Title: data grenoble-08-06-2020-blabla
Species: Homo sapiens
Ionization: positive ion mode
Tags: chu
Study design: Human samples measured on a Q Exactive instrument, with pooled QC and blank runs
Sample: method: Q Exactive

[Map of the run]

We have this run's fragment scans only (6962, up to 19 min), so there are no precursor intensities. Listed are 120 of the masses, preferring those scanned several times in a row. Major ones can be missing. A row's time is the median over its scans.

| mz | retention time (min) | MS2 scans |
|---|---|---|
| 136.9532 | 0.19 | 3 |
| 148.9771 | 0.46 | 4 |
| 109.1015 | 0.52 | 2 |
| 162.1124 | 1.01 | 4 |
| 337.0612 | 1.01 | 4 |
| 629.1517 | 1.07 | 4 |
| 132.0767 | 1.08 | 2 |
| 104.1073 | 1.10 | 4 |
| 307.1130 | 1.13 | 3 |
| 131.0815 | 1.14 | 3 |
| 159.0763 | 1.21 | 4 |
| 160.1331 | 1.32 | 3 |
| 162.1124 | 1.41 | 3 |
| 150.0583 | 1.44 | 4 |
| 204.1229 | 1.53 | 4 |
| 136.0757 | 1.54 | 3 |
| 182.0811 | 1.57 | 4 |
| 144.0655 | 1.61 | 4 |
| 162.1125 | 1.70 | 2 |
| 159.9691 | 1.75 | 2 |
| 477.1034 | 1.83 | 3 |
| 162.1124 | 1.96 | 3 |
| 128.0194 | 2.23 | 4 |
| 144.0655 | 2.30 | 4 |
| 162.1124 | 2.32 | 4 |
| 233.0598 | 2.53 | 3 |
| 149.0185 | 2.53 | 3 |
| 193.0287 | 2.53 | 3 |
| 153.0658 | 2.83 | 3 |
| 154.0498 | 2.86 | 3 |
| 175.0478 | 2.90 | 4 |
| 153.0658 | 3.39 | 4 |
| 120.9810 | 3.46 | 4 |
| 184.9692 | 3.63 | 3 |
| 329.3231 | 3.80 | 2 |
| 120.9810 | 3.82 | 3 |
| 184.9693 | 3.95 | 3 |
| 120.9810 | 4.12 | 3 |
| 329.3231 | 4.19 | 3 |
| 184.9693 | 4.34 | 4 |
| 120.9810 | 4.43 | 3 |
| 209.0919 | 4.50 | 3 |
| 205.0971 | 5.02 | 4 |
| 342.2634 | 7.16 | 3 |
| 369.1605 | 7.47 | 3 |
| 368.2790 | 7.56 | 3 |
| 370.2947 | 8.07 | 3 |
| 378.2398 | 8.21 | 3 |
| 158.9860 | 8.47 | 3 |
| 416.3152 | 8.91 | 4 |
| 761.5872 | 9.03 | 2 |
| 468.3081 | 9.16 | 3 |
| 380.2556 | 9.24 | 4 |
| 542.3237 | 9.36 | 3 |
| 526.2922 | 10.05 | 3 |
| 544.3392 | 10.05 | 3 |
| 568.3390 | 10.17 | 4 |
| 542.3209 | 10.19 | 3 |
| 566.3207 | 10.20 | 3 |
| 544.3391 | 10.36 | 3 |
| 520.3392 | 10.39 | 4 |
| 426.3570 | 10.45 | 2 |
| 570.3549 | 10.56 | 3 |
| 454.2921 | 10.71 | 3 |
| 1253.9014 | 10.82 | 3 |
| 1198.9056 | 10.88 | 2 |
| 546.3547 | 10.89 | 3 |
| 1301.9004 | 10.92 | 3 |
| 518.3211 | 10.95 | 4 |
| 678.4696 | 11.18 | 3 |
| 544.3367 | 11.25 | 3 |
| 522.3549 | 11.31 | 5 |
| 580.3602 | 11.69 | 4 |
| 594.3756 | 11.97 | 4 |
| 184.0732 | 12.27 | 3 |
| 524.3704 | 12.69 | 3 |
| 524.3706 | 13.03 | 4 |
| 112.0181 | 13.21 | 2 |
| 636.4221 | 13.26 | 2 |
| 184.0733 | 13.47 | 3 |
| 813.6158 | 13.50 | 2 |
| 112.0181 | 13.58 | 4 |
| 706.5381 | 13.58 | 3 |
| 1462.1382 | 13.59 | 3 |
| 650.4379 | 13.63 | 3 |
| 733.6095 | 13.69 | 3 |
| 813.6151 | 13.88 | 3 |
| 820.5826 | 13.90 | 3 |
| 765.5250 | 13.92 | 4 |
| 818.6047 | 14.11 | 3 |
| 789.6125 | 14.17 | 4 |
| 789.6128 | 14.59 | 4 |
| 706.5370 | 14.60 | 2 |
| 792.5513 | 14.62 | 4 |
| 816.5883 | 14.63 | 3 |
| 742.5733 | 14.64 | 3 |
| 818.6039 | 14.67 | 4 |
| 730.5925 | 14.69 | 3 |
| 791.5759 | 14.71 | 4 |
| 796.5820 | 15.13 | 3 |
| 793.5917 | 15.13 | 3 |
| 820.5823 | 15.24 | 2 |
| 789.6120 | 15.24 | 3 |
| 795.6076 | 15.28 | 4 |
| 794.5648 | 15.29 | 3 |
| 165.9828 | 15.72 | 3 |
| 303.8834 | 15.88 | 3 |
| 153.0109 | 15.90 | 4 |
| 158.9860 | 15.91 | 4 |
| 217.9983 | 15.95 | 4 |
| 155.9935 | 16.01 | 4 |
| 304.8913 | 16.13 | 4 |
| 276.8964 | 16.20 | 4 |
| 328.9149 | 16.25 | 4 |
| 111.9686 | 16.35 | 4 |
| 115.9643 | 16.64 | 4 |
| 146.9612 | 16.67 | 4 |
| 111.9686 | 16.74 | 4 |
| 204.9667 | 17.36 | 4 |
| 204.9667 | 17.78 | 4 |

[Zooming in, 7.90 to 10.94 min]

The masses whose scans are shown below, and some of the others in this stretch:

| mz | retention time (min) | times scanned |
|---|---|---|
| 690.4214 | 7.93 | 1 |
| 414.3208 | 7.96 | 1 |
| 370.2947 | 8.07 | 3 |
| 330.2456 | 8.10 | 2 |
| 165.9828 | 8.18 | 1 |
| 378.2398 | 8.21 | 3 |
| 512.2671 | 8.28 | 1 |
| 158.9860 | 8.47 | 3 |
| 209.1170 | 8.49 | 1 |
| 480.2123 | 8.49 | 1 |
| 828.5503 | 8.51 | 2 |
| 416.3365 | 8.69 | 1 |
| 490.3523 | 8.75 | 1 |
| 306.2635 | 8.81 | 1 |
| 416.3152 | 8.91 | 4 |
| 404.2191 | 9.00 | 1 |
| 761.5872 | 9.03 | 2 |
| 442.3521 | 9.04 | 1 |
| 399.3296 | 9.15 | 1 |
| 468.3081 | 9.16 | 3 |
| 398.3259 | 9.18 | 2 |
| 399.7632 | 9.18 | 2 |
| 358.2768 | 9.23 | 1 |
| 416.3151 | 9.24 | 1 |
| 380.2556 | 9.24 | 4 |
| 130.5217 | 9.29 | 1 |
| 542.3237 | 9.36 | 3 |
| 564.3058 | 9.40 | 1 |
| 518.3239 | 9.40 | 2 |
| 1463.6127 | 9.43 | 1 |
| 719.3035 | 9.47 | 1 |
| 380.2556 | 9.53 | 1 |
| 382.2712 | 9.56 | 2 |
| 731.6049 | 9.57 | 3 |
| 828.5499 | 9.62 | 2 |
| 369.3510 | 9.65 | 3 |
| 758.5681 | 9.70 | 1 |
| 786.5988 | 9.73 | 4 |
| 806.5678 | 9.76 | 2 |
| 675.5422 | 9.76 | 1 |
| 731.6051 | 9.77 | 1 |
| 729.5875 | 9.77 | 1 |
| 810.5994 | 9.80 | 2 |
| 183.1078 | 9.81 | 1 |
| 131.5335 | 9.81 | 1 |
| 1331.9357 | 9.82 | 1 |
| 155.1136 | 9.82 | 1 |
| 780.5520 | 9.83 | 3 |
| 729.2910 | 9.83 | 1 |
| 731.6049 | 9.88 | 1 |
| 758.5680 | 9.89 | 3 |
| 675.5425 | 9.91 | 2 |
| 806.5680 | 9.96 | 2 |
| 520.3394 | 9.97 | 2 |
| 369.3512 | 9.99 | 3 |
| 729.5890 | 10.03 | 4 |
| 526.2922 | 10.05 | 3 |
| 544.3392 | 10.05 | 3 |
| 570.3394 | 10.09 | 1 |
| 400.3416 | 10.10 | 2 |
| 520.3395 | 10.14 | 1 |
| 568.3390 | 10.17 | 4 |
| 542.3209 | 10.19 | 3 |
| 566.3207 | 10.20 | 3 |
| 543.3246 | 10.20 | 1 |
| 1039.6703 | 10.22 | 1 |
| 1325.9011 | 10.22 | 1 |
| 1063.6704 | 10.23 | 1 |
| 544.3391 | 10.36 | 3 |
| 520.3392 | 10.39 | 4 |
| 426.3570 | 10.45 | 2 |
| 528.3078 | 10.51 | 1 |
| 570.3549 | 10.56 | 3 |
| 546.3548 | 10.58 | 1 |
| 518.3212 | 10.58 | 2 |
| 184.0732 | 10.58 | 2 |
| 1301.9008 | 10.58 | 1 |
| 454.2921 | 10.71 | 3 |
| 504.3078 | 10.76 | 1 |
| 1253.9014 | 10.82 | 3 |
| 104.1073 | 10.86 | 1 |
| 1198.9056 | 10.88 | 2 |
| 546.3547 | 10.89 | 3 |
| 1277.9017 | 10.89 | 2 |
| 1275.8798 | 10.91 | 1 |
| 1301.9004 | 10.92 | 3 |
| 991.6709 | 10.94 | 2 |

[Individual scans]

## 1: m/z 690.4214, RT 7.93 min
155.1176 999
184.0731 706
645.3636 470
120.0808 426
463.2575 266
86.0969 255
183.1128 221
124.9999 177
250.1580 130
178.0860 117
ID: By mass alone: 120.0808 C8H10N+, 86.0969 C5H12N+. Possible markers: 120.0808 (phenylalanine immonium).

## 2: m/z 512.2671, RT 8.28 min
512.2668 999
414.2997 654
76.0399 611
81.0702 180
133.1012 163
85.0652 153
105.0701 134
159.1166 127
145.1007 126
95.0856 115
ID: Tentative composition C26H42NO7S+. Likely class: Steroids and steroid derivatives.
Annotated peaks: 76.0399 = C2H6NO2+; 81.0702 = C6H9+; 85.0652 = C5H9O+; 95.0856 = C7H11+; 105.0701 = C8H9+; 133.1012 = C10H13+; 145.1007 = C11H13+; 159.1166 = C12H15+; 512.2668 = C26H42NO7S+ (precursor)

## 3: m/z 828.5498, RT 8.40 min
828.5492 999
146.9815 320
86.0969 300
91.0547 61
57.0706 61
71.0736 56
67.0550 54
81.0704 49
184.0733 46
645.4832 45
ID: Probably PC 38:6, C46H80NO8P, as [M+Na]+.
Annotated peaks: 57.0706 = C4H9+; 67.0550 = C5H7+; 81.0704 = C6H9+; 86.0969 = C5H12N+; 91.0547 = C7H7+; 146.9815 = C2H5NaO4P+; 828.5492 = C46H80NNaO8P+ (precursor)

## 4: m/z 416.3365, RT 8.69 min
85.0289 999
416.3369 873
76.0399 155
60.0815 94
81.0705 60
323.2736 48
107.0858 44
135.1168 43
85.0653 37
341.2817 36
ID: Fragments are those of a acylcarnitine. Mass fits CAR 16:0;O, C23H45NO5, as [M+H]+.
Annotated peaks: 60.0815 = C3H10N+; 76.0399 = C2H6NO2+; 81.0705 = C6H9+; 85.0289 = C4H5O2+; 107.0858 = C8H11+; 135.1168 = C10H15+; 416.3369 = C23H46NO5+ (precursor)

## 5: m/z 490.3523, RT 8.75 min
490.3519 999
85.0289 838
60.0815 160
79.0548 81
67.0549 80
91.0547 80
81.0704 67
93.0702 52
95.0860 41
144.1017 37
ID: Composition C29H48NO5+; not identified further.
Annotated peaks: 60.0815 = C3H10N+; 67.0549 = C5H7+; 79.0548 = C6H7+; 81.0704 = C6H9+; 85.0289 = C4H5O2+; 91.0547 = C7H7+; 93.0702 = C7H9+; 95.0860 = C7H11+; 144.1017 = C7H14NO2+; 490.3519 = C29H48NO5+ (precursor)

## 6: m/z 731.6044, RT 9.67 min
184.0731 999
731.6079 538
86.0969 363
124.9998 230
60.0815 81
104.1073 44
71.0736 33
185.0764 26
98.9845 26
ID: sphingomyelin; SM 36:1;O2; C41H83N2O6P; [M+H]+.
Annotated peaks: 60.0815 = C3H10N+; 86.0969 = C5H12N+; 104.1073 = C5H14NO+; 124.9998 = C2H6O4P+; 184.0731 = C5H15NO4P+; 731.6079 = C41H84N2O6P+ (precursor)

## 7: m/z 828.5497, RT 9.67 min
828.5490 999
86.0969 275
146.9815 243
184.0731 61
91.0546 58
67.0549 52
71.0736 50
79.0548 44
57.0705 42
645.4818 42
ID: Likely formula C46H80NO8P ([M+Na]+, ion C46H80NNaO8P+).
Annotated peaks: 57.0705 = C4H9+; 67.0549 = C5H7+; 79.0548 = C6H7+; 86.0969 = C5H12N+; 91.0546 = C7H7+; 146.9815 = C2H5NaO4P+; 828.5490 = C46H80NNaO8P+ (precursor)

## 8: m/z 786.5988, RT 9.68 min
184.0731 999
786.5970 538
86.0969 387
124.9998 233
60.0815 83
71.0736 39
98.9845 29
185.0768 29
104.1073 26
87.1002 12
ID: Level 3: PC 36:2 | C44H84NO8P | [M+H]+.
Annotated peaks: 60.0815 = C3H10N+; 86.0969 = C5H12N+; 124.9998 = C2H6O4P+; 184.0731 = C5H15NO4P+; 786.5970 = C44H85NO8P+ (precursor)

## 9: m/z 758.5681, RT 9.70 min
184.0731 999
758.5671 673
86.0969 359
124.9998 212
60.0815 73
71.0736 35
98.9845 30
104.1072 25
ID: [M+H]+ of PC 34:2, C42H80NO8P (rule-based lipid annotation).
Annotated peaks: 60.0815 = C3H10N+; 86.0969 = C5H12N+; 124.9998 = C2H6O4P+; 184.0731 = C5H15NO4P+; 758.5671 = C42H81NO8P+ (precursor)

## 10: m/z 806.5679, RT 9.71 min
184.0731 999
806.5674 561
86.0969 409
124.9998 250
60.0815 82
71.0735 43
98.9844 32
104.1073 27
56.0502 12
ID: [M+H]+ of PC 38:6, C46H80NO8P (rule-based lipid annotation).
Annotated peaks: 60.0815 = C3H10N+; 86.0969 = C5H12N+; 124.9998 = C2H6O4P+; 184.0731 = C5H15NO4P+; 806.5674 = C46H81NO8P+ (precursor)

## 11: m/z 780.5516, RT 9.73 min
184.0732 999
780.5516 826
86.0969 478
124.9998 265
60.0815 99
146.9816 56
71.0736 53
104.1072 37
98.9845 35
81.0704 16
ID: Composition C44H79NO8P+; not identified further. Likely class: Glycerophospholipids.
Annotated peaks: 60.0815 = C3H10N+; 86.0969 = C5H12N+; 124.9998 = C2H6O4P+; 184.0732 = C5H15NO4P+; 780.5516 = C44H79NO8P+ (precursor)

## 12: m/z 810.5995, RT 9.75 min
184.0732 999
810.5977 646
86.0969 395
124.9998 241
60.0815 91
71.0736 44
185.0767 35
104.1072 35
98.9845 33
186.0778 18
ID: PC 38:4, C46H84NO8P, [M+H]+; phosphatidylcholine by its class-specific fragments.
Annotated peaks: 60.0815 = C3H10N+; 86.0969 = C5H12N+; 124.9998 = C2H6O4P+; 184.0732 = C5H15NO4P+; 810.5977 = C46H85NO8P+ (precursor)

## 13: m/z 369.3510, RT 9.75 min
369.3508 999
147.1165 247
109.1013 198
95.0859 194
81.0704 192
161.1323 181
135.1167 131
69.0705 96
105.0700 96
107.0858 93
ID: Composition C27H45+; not identified further.
Annotated peaks: 69.0705 = C5H9+; 81.0704 = C6H9+; 95.0859 = C7H11+; 105.0700 = C8H9+; 107.0858 = C8H11+; 109.1013 = C8H13+; 135.1167 = C10H15+; 147.1165 = C11H15+; 161.1323 = C12H17+; 369.3508 = C27H45+ (precursor)
Possible structures (probability): 18% Cholestan-3-One, CC(C)CCCC(C)C1CCC2C3CCC4CC(=O)CCC4(C)C3CCC12C as [M+H-H2O]+; 7% 5-beta-cholestan-3-beta,6-beta-diol, CC(C)CCCC(C)C1CCC2C3CC(O)C4CC(O)CCC4(C)C3CCC12C as [M+H-2H2O]+; 6% 5beta-cholestane-3alpha,7alpha-diol, CC(C)CCCC(C)C1CCC2C3C(O)CC4CC(O)CCC4(C)C3CCC12C as [M+H-2H2O]+; 6% 5alpha-Hydroxycholesterol, CC(C)CCCC(C)C1CCC2C3CCC4(O)CC(O)CCC4(C)C3CCC12C as [M+H-2H2O]+; 5% CC(C)CCCC(C)C1CCC2C3CCC4CC(O)CC(O)C4(C)C3CCC12C as [M+H-2H2O]+; 58% something else

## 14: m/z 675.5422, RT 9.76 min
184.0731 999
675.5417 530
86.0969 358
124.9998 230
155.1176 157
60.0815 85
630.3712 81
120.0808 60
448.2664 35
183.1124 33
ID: [M+H]+ of SM 32:1;O2, C37H75N2O6P (rule-based lipid annotation).
Annotated peaks: 60.0815 = C3H10N+; 86.0969 = C5H12N+; 120.0808 = C8H10N+; 124.9998 = C2H6O4P+; 155.1176 = C8H15N2O+; 184.0731 = C5H15NO4P+; 675.5417 = C37H76N2O6P+ (precursor)

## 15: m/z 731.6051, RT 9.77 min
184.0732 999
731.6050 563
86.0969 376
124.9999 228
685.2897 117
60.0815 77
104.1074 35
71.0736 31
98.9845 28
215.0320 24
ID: Fragments are those of a sphingomyelin. Mass fits SM 36:1;O2, C41H83N2O6P, as [M+H]+.
Annotated peaks: 60.0815 = C3H10N+; 86.0969 = C5H12N+; 124.9999 = C2H6O4P+; 184.0732 = C5H15NO4P+; 731.6050 = C41H84N2O6P+ (precursor)

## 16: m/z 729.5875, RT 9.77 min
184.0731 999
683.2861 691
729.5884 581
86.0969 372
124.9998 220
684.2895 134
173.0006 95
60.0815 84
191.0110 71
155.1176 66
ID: sphingomyelin; SM 36:2;O2; C41H81N2O6P; [M+H]+. Only the total of carbons and double bonds is known.
Annotated peaks: 60.0815 = C3H10N+; 86.0969 = C5H12N+; 124.9998 = C2H6O4P+; 155.1176 = C8H15N2O+; 173.0006 = C6H6O4P+; 184.0731 = C5H15NO4P+; 191.0110 = C6H8O5P+; 729.5884 = C41H82N2O6P+ (precursor)

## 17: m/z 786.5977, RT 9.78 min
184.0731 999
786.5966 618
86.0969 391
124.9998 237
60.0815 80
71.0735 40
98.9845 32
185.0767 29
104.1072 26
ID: Fragments are those of a phosphatidylcholine. Mass fits PC 36:2, C44H84NO8P, as [M+H]+.
Annotated peaks: 60.0815 = C3H10N+; 86.0969 = C5H12N+; 124.9998 = C2H6O4P+; 184.0731 = C5H15NO4P+; 786.5966 = C44H85NO8P+ (precursor)

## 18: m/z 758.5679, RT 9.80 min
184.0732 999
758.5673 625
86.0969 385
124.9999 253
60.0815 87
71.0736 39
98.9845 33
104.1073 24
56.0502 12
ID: Lipid: PC 34:2 (C42H80NO8P, [M+H]+).
Annotated peaks: 60.0815 = C3H10N+; 86.0969 = C5H12N+; 124.9999 = C2H6O4P+; 184.0732 = C5H15NO4P+; 758.5673 = C42H81NO8P+ (precursor)

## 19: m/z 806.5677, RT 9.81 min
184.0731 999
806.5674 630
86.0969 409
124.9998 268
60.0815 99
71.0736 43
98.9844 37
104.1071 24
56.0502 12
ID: [M+H]+ of PC 38:6, C46H80NO8P (rule-based lipid annotation).
Annotated peaks: 60.0815 = C3H10N+; 86.0969 = C5H12N+; 124.9998 = C2H6O4P+; 184.0731 = C5H15NO4P+; 806.5674 = C46H81NO8P+ (precursor)

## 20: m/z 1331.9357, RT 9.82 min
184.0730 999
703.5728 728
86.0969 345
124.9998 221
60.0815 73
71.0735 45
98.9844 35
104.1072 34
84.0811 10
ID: By mass alone: 86.0969 C5H12N+, 60.0815 C3H10N+.

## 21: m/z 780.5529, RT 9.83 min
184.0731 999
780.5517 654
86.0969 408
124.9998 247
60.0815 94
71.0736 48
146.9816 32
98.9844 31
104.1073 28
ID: Composition C44H79NO8P+; not identified further. Likely class: Glycerophospholipids.
Annotated peaks: 60.0815 = C3H10N+; 86.0969 = C5H12N+; 124.9998 = C2H6O4P+; 184.0731 = C5H15NO4P+; 780.5517 = C44H79NO8P+ (precursor)

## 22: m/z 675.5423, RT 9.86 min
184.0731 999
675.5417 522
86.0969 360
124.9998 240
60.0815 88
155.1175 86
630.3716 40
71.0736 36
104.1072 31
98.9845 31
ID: Level 3: SM 32:1;O2 | C37H75N2O6P | [M+H]+.
Annotated peaks: 60.0815 = C3H10N+; 86.0969 = C5H12N+; 124.9998 = C2H6O4P+; 155.1175 = C8H15N2O+; 184.0731 = C5H15NO4P+; 675.5417 = C37H76N2O6P+ (precursor)

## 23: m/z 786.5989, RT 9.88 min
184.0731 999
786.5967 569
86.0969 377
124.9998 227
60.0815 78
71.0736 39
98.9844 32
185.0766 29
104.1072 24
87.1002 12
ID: phosphatidylcholine; PC 36:2; C44H84NO8P; [M+H]+.
Annotated peaks: 60.0815 = C3H10N+; 86.0969 = C5H12N+; 124.9998 = C2H6O4P+; 184.0731 = C5H15NO4P+; 786.5967 = C44H85NO8P+ (precursor)

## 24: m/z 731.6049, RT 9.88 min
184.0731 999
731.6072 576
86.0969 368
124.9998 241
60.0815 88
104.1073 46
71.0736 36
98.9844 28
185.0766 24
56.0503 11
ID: [M+H]+ of SM 36:1;O2, C41H83N2O6P (rule-based lipid annotation). Sum composition; the individual chains are not resolved.
Annotated peaks: 60.0815 = C3H10N+; 86.0969 = C5H12N+; 104.1073 = C5H14NO+; 124.9998 = C2H6O4P+; 184.0731 = C5H15NO4P+; 731.6072 = C41H84N2O6P+ (precursor)

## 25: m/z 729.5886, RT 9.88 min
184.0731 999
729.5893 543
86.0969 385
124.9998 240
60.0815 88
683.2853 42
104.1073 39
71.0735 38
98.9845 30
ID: [M+H]+ of SM 36:2;O2, C41H81N2O6P (rule-based lipid annotation).
Annotated peaks: 60.0815 = C3H10N+; 86.0969 = C5H12N+; 124.9998 = C2H6O4P+; 184.0731 = C5H15NO4P+; 729.5893 = C41H82N2O6P+ (precursor)

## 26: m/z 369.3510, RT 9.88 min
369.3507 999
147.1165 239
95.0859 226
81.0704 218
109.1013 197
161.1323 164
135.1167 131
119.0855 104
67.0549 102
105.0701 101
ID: Composition C27H45+; not identified further. Likely class: Steroids and steroid derivatives.
Annotated peaks: 67.0549 = C5H7+; 81.0704 = C6H9+; 95.0859 = C7H11+; 105.0701 = C8H9+; 109.1013 = C8H13+; 119.0855 = C9H11+; 135.1167 = C10H15+; 147.1165 = C11H15+; 161.1323 = C12H17+; 369.3507 = C27H45+ (precursor)
Possible structures (probability): 18% Cholestan-3-One, CC(C)CCCC(C)C1CCC2C3CCC4CC(=O)CCC4(C)C3CCC12C as [M+H-H2O]+; 7% 5-beta-cholestan-3-beta,6-beta-diol, CC(C)CCCC(C)C1CCC2C3CC(O)C4CC(O)CCC4(C)C3CCC12C as [M+H-2H2O]+; 6% 5beta-cholestane-3alpha,7alpha-diol, CC(C)CCCC(C)C1CCC2C3C(O)CC4CC(O)CCC4(C)C3CCC12C as [M+H-2H2O]+; 6% 5alpha-Hydroxycholesterol, CC(C)CCCC(C)C1CCC2C3CCC4(O)CC(O)CCC4(C)C3CCC12C as [M+H-2H2O]+; 5% CC(C)CCCC(C)C1CCC2C3CCC4CC(O)CC(O)C4(C)C3CCC12C as [M+H-2H2O]+; 58% something else

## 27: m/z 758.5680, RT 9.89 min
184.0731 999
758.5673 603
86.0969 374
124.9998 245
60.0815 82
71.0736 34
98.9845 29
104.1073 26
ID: PC 34:2, C42H80NO8P, [M+H]+; phosphatidylcholine by its class-specific fragments.
Annotated peaks: 60.0815 = C3H10N+; 86.0969 = C5H12N+; 124.9998 = C2H6O4P+; 184.0731 = C5H15NO4P+; 758.5673 = C42H81NO8P+ (precursor)

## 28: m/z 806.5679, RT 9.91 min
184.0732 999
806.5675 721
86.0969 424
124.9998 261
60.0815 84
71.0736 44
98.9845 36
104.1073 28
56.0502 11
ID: [M+H]+ of PC 38:6, C46H80NO8P (rule-based lipid annotation). Only the total of carbons and double bonds is known.
Annotated peaks: 60.0815 = C3H10N+; 86.0969 = C5H12N+; 124.9998 = C2H6O4P+; 184.0732 = C5H15NO4P+; 806.5675 = C46H81NO8P+ (precursor)

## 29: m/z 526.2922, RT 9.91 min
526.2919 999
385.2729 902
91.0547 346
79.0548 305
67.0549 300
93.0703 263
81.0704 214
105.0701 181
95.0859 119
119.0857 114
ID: LPE 22:6, C27H44NO7P, [M+H]+; lysophosphatidylethanolamine by its class-specific fragments.
Annotated peaks: 67.0549 = C5H7+; 79.0548 = C6H7+; 81.0704 = C6H9+; 91.0547 = C7H7+; 93.0703 = C7H9+; 95.0859 = C7H11+; 105.0701 = C8H9+; 119.0857 = C9H11+; 526.2919 = C27H45NO7P+ (precursor)

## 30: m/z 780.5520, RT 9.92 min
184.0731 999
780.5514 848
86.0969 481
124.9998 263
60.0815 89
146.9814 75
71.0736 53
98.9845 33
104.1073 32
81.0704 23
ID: Composition C44H79NO8P+; not identified further. Likely class: Glycerophospholipids.
Annotated peaks: 60.0815 = C3H10N+; 86.0969 = C5H12N+; 124.9998 = C2H6O4P+; 184.0731 = C5H15NO4P+; 780.5514 = C44H79NO8P+ (precursor)

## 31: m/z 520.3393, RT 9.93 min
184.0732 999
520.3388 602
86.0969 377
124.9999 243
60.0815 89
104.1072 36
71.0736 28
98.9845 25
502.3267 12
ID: lysophosphatidylcholine; LPC 18:2; C26H50NO7P; [M+H]+.
Annotated peaks: 60.0815 = C3H10N+; 86.0969 = C5H12N+; 124.9999 = C2H6O4P+; 184.0732 = C5H15NO4P+; 520.3388 = C26H51NO7P+ (precursor)

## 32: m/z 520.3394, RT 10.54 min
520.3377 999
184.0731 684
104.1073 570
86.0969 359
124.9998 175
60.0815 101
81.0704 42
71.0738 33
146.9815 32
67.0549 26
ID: By mass alone: 104.1073 C5H14NO+, 86.0969 C5H12N+, 81.0704 C6H9+, 60.0815 C3H10N+. Possible markers: 104.1073 (choline).

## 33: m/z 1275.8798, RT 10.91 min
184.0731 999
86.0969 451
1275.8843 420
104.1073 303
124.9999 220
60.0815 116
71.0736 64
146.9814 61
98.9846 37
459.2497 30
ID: By mass alone: 104.1073 C5H14NO+, 86.0969 C5H12N+, 60.0815 C3H10N+. Possible markers: 104.1073 (choline).

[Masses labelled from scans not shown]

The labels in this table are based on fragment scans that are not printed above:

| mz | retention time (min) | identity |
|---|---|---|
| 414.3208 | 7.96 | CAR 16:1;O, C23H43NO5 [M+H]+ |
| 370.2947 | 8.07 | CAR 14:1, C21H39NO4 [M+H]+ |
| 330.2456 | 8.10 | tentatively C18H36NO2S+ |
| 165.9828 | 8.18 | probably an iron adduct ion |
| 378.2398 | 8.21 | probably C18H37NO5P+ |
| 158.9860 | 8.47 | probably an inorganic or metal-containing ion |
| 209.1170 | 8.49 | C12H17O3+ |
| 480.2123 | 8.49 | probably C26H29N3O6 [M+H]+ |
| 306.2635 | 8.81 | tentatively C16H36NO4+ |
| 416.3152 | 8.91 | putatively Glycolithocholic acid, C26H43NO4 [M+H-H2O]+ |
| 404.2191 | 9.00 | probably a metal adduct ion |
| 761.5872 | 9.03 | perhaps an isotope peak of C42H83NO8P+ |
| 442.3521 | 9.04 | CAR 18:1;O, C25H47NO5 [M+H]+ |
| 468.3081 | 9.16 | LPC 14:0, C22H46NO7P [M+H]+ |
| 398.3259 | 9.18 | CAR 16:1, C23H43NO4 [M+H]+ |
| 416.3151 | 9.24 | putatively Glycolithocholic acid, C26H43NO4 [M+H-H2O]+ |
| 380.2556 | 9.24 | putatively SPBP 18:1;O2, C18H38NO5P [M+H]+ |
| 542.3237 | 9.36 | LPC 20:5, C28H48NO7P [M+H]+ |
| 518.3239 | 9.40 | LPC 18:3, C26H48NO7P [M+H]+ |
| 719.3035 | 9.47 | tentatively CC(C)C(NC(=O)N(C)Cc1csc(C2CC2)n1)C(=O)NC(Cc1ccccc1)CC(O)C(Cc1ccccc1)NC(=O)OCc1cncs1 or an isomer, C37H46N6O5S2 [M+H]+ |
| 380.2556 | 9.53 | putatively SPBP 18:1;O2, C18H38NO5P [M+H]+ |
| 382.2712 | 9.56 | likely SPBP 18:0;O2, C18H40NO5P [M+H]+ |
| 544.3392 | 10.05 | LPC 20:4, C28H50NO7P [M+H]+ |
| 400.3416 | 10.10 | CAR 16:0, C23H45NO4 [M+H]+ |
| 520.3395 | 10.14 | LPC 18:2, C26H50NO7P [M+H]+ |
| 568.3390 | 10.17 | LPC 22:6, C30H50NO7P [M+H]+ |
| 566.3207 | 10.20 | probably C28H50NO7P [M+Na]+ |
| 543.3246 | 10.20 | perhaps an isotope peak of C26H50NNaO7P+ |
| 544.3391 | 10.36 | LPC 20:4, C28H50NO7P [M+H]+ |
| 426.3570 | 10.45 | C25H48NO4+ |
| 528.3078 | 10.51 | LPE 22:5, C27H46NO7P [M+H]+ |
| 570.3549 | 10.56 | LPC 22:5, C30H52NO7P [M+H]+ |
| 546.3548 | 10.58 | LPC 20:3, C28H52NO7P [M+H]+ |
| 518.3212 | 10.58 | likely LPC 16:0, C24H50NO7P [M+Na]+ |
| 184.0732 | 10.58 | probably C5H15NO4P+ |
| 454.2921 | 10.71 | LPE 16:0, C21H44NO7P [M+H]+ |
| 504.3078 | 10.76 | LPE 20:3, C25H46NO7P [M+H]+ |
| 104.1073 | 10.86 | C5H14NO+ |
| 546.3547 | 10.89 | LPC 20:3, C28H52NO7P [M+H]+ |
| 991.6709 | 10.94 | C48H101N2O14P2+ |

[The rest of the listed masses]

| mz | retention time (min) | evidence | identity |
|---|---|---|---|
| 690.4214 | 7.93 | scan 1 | unknown |
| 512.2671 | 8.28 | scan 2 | tentatively C26H42NO7S+ |
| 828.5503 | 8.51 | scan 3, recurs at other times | likely PC 38:6, C46H80NO8P [M+Na]+ (perhaps background, or a peak's tail) |
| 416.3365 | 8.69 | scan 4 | CAR 16:0;O, C23H45NO5 [M+H]+ |
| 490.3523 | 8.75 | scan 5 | C29H48NO5+ |
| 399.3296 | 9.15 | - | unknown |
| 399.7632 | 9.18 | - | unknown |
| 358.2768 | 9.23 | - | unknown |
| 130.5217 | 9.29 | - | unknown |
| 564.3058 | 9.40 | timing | probably [M+Na]+ of the molecule that gives 542.3237 (LPC 20:5) |
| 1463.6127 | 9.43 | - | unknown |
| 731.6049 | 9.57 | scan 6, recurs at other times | SM 36:1;O2, C41H83N2O6P [M+H]+ (perhaps background, or a peak's tail) |
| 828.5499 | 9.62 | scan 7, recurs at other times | probably C46H80NO8P [M+Na]+ (perhaps background, or a peak's tail) |
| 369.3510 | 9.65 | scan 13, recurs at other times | C27H45+ (perhaps background, or a peak's tail) |
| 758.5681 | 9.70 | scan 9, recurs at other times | PC 34:2, C42H80NO8P [M+H]+ (perhaps background, or a peak's tail) |
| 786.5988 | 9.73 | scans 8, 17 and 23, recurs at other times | PC 36:2, C44H84NO8P [M+H]+ (perhaps background, or a peak's tail) |
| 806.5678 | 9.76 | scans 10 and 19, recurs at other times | PC 38:6, C46H80NO8P [M+H]+ (perhaps background, or a peak's tail) |
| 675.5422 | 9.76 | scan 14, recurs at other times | SM 32:1;O2, C37H75N2O6P [M+H]+ (perhaps background, or a peak's tail) |
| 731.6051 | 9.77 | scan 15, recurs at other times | SM 36:1;O2, C41H83N2O6P [M+H]+ (perhaps background, or a peak's tail) |
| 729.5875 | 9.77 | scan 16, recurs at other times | SM 36:2;O2, C41H81N2O6P [M+H]+ (perhaps background, or a peak's tail) |
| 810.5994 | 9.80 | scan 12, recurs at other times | PC 38:4, C46H84NO8P [M+H]+ (perhaps background, or a peak's tail) |
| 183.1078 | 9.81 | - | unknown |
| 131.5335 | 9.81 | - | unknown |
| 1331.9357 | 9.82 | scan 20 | unknown |
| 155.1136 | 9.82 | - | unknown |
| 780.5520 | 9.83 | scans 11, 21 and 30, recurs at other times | C44H79NO8P+ (perhaps background, or a peak's tail) |
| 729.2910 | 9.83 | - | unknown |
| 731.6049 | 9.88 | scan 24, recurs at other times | SM 36:1;O2, C41H83N2O6P [M+H]+ (perhaps background, or a peak's tail) |
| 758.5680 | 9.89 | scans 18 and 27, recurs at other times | PC 34:2, C42H80NO8P [M+H]+ (perhaps background, or a peak's tail) |
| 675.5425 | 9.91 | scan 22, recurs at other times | SM 32:1;O2, C37H75N2O6P [M+H]+ (perhaps background, or a peak's tail) |
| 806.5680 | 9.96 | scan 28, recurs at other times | PC 38:6, C46H80NO8P [M+H]+ (perhaps background, or a peak's tail) |
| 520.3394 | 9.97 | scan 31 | LPC 18:2, C26H50NO7P [M+H]+ |
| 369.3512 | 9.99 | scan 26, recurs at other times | C27H45+ (perhaps background, or a peak's tail) |
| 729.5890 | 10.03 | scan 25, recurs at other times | SM 36:2;O2, C41H81N2O6P [M+H]+ (perhaps background, or a peak's tail) |
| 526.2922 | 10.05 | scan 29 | LPE 22:6, C27H44NO7P [M+H]+ |
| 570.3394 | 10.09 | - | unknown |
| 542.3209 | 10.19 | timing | probably [M+Na]+ of the molecule that gives 520.3395 (LPC 18:2) |
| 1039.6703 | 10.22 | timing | probably [2M+H]+ of the molecule that gives 520.3395 (LPC 18:2) |
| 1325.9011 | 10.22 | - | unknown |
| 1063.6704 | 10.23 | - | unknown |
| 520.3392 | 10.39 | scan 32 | unknown |
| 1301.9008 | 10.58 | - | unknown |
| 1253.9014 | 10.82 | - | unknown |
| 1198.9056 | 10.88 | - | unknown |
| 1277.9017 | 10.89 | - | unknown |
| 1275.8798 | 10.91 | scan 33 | unknown |
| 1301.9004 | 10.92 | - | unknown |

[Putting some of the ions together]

- At 9.36 min, 2 masses probably come from one molecule, LPC 20:5 (C28H48NO7P): 542.3237 [M+H]+ and 564.3058 [M+Na]+.
- At 10.14 min, 3 masses probably come from one molecule, LPC 18:2 (C26H50NO7P): 520.3395 [M+H]+, 542.3209 [M+Na]+ and 1039.6703 [2M+H]+.